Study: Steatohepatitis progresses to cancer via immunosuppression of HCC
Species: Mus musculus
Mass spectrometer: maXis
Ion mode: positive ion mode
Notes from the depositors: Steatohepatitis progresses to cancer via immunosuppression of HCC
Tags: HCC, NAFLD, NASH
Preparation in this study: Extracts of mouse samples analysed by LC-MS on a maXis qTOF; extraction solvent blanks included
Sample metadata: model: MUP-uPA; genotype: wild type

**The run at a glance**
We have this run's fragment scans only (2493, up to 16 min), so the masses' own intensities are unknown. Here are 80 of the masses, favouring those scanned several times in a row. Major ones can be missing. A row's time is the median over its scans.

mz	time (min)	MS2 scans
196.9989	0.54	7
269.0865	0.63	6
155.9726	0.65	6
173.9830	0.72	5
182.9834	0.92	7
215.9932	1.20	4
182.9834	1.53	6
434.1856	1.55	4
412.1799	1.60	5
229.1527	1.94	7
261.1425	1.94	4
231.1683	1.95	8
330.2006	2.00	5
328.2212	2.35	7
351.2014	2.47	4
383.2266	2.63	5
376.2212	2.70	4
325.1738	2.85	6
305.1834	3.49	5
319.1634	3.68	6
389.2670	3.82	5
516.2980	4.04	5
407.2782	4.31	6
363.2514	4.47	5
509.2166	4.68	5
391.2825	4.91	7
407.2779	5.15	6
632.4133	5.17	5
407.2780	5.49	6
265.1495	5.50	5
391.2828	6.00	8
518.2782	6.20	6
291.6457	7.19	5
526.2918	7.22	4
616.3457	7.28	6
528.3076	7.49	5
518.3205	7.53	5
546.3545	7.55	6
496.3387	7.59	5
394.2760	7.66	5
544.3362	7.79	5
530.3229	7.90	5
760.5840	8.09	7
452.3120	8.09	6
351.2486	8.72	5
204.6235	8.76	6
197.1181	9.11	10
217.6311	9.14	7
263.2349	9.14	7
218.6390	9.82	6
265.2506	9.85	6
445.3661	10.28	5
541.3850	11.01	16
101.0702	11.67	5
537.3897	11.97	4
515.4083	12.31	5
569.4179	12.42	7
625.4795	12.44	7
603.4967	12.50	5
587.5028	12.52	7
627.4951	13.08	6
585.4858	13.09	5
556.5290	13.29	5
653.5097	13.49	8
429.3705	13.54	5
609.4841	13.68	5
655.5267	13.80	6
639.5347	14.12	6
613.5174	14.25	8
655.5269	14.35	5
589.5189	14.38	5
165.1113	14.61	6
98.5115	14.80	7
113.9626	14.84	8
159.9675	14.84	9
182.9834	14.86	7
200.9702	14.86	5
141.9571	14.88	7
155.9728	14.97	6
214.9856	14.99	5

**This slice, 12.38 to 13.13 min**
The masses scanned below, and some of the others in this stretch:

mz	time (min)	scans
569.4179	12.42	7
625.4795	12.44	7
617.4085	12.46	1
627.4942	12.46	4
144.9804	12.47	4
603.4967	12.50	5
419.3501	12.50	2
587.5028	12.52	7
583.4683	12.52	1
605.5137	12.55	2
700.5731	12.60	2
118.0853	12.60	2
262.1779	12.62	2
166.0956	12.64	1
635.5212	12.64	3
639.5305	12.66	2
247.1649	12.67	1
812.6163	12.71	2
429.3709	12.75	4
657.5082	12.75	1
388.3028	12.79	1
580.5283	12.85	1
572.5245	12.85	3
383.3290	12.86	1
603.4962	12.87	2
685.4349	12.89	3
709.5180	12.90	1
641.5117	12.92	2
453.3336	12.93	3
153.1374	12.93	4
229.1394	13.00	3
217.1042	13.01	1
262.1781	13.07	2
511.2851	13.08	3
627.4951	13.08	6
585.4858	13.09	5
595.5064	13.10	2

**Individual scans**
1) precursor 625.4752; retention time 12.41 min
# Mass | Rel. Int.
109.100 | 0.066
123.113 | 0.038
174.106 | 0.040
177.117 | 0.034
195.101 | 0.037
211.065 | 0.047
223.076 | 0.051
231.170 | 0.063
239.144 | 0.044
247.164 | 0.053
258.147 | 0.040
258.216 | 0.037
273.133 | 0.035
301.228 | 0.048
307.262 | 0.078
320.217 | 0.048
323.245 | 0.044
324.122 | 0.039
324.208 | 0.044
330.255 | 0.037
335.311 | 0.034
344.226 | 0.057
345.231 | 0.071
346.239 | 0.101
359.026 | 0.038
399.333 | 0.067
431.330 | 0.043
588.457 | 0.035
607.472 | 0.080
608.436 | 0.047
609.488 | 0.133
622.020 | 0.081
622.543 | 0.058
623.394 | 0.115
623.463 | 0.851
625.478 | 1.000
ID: Best ion formula, uncertain: C40H65O5+. This scan alone may not settle the call.

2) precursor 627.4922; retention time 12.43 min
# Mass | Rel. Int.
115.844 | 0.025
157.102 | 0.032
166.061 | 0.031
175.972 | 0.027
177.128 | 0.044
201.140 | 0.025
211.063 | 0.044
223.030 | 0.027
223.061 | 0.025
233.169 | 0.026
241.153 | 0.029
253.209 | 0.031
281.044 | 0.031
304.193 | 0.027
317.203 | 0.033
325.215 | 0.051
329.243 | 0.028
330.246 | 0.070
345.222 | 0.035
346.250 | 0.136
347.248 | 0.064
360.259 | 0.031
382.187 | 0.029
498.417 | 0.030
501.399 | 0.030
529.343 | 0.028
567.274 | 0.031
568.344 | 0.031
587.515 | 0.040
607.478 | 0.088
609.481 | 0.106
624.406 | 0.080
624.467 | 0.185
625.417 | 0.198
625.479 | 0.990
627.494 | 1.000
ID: Best ion formula, uncertain: C38H68NaO5+. This ion alone may not settle the call.

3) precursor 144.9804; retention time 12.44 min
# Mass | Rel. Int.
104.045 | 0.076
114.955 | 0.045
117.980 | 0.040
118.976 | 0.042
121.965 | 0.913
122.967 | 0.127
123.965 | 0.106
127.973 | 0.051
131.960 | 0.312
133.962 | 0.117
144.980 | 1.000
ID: Reads as inorganic or metal-containing ion. (p = 0.80)

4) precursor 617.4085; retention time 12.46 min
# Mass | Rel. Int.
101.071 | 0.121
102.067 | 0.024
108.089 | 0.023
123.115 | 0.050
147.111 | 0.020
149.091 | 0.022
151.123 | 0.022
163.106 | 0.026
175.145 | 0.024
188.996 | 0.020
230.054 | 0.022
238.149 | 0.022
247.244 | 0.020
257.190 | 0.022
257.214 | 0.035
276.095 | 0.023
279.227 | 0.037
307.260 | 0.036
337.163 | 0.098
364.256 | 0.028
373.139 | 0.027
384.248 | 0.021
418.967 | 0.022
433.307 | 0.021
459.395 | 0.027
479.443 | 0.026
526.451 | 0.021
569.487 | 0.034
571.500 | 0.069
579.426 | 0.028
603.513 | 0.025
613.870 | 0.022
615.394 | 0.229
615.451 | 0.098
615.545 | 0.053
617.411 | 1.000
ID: Fragments with one fitting formula: 151.123 C9H15N2+, 101.071 C4H9N2O+. Formula: undetermined. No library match.

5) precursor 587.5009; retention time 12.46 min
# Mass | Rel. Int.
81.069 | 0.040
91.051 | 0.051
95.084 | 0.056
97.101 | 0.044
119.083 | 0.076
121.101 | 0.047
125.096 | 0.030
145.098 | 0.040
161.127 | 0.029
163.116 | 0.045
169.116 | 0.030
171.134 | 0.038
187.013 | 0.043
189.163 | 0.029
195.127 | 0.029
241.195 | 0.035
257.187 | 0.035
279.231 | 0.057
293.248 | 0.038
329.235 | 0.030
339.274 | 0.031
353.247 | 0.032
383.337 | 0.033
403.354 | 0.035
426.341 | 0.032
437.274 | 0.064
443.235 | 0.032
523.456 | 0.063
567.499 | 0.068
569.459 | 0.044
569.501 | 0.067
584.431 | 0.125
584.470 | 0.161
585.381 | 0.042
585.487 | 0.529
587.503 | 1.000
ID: Best ion formula, uncertain: C38H67O4+. This scan alone may not settle the call.

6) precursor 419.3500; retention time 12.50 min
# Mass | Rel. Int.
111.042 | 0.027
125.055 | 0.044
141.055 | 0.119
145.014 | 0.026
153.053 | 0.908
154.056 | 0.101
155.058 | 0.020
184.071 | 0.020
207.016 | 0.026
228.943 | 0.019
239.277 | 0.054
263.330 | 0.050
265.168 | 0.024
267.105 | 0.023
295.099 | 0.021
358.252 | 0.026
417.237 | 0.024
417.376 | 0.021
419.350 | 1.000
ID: Best ion formula, uncertain: C27H47O3+. This scan alone may not settle the call. (p = 0.77).
Peaks:
  141.055 C7H9O3+
  153.053 C8H9O3+
  419.350 C27H47O3+ precursor

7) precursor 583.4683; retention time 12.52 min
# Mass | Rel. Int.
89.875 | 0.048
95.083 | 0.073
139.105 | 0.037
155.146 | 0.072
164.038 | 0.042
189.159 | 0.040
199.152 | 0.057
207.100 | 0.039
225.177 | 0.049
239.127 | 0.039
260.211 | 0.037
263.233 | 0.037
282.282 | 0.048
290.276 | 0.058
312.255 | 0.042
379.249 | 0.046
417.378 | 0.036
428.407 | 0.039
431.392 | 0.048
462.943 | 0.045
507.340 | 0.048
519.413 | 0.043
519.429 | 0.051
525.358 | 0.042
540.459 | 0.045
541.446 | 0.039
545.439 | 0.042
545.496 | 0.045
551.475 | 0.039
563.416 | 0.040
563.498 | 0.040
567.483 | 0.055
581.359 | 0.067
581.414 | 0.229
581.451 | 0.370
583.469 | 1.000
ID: Composition C36H64NaO4+; not identified further. This ion alone may not settle the call.

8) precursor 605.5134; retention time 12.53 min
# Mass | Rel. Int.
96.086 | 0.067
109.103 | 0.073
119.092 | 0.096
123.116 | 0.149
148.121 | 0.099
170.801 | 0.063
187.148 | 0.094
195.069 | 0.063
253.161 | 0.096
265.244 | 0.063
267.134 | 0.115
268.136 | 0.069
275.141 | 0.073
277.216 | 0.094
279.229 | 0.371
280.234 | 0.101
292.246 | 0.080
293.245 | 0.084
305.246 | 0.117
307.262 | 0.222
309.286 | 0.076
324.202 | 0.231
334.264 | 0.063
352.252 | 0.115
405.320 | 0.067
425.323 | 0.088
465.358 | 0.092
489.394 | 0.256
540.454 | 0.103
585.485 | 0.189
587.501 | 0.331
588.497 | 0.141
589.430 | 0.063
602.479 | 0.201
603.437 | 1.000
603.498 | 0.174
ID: Best ion formula, uncertain: C38H69O5+. This scan alone may not settle the call.

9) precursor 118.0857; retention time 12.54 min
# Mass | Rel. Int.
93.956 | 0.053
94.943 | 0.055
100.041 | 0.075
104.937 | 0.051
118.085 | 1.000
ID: Best ion formula, uncertain: C5H12NO2+.

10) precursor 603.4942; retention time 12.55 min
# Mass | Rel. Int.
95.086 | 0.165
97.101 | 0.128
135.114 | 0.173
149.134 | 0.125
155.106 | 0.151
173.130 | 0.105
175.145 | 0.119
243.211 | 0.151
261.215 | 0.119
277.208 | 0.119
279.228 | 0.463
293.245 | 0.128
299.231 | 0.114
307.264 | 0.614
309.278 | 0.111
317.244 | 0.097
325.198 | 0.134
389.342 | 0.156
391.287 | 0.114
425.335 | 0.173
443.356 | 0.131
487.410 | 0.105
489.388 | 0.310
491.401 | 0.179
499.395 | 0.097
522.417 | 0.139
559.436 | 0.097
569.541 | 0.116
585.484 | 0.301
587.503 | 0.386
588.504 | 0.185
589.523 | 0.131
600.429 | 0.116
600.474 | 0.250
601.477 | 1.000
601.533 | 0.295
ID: Best ion formula, uncertain: C38H67O5+.

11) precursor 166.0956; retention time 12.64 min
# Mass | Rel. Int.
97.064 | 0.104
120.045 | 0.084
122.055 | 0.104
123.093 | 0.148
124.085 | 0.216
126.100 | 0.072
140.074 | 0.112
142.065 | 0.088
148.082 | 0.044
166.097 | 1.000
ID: Best ion formula, uncertain: C8H12N3O+. This scan alone may not settle the call.

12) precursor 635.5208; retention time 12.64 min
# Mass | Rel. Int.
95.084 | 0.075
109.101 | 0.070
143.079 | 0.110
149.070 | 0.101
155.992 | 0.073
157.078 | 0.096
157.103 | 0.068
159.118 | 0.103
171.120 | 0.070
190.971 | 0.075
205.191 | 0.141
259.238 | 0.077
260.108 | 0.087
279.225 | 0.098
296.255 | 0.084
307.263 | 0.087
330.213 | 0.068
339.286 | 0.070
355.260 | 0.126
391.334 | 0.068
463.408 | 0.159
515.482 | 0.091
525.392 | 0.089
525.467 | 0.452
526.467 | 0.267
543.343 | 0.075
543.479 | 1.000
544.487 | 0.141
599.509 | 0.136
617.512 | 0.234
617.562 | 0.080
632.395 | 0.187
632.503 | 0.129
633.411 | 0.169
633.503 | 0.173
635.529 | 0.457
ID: Best ion formula, uncertain: C39H71O6+. (p = 0.81).
Peaks:
  95.084 C7H11+
  109.101 C8H13+
  259.238 C19H31+
  307.263 C20H35O2+
  339.286 C21H39O3+
  391.334 C22H47O5+
  463.408 C30H55O3+ (loss of C9H16O3)
  515.482 C35H63O2+ (loss of C4H8O4)
  525.467 C36H61O2+
  543.479 C36H63O3+ (loss of C3H8O3)
  617.512 C39H69O5+ (loss of H2O)

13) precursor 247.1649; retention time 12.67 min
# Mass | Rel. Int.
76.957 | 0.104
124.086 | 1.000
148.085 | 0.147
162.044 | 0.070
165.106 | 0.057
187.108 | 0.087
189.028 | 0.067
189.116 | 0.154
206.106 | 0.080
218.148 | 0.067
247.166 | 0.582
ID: Best ion formula, uncertain: C12H19N6+. This scan alone may not settle the call. (p = 0.90).
Peaks:
  124.086 C6H10N3+ (loss of C6H9N3)
  148.085 C8H10N3+ (loss of C4H9N3)
  247.166 C12H19N6+ precursor

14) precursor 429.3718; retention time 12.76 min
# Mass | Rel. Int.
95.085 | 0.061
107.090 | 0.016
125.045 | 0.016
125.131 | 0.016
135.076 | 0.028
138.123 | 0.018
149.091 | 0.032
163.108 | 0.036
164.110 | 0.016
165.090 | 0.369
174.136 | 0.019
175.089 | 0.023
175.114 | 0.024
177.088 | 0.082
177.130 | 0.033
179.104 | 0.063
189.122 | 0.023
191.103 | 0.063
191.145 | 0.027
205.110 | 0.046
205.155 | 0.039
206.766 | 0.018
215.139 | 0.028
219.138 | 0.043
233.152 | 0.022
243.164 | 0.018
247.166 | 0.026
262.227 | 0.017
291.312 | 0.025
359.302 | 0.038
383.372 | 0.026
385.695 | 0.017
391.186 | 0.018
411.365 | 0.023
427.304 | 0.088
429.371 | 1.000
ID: Composition C29H49O2+; not identified further. (p = 0.95).
Peaks:
  95.085 C7H11+
  125.131 C9H17+
  165.090 C10H13O2+
  177.088 C11H13O2+
  179.104 C11H15O2+
  205.155 C14H21O+
  215.139 C15H19O+
  219.138 C14H19O2+
  233.152 C15H21O2+ (loss of C14H28)
  247.166 C16H23O2+ (loss of C13H26)
  429.371 C29H49O2+ precursor

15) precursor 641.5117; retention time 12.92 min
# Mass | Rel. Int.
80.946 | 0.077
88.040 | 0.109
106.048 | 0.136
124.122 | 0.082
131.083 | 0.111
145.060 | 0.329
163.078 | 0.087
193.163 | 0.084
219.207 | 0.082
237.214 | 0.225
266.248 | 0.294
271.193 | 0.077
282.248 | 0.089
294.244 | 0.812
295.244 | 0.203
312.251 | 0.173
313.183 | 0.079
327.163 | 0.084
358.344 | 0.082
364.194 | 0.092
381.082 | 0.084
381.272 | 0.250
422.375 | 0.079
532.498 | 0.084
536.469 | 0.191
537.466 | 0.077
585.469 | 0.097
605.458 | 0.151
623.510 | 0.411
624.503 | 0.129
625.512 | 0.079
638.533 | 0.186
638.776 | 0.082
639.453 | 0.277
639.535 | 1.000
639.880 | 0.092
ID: Best ion formula, uncertain: C36H69N2O7+.

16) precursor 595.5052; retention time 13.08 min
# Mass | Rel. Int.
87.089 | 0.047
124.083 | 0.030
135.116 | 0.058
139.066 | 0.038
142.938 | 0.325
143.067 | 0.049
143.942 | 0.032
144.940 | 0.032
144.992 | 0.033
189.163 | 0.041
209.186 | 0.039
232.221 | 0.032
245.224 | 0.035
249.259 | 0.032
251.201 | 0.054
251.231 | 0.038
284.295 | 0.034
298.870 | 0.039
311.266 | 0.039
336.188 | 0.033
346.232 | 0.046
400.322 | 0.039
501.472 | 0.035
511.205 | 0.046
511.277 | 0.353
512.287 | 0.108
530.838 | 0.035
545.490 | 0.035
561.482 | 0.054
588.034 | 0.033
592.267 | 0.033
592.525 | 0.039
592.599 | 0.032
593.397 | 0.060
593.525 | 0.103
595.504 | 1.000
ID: Fragments with one fitting formula: 135.116 C10H15+, 87.089 C4H11N2+. Formula: undetermined. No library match.

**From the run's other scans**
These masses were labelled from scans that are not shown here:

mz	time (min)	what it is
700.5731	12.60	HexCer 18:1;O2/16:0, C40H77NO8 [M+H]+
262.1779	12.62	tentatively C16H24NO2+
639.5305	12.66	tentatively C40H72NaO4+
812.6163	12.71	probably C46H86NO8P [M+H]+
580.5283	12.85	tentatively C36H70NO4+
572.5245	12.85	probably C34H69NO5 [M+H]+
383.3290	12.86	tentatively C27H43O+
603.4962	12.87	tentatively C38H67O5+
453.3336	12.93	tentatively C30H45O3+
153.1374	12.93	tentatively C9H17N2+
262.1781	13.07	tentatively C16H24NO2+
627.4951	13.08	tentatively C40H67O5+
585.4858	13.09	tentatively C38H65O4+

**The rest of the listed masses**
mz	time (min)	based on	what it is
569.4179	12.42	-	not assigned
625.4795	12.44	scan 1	tentatively C40H65O5+
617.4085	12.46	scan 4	not assigned
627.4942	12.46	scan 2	tentatively C38H68NaO5+
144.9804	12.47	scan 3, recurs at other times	probably an inorganic or metal-containing ion (perhaps background, or a peak's tail)
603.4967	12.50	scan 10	tentatively C38H67O5+
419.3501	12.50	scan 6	tentatively C27H47O3+
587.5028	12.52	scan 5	tentatively C38H67O4+
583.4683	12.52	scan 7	probably C36H64NaO4+
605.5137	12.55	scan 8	tentatively C38H69O5+
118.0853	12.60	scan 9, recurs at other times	tentatively C5H12NO2+ (perhaps background, or a peak's tail)
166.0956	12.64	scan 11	tentatively C8H12N3O+
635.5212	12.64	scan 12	tentatively C39H71O6+
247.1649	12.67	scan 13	tentatively C12H19N6+
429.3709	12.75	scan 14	C29H49O2+
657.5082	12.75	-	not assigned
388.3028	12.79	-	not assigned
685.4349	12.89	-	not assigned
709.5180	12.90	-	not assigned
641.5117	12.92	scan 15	tentatively C36H69N2O7+
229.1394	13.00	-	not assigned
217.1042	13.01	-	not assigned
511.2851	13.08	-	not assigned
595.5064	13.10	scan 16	not assigned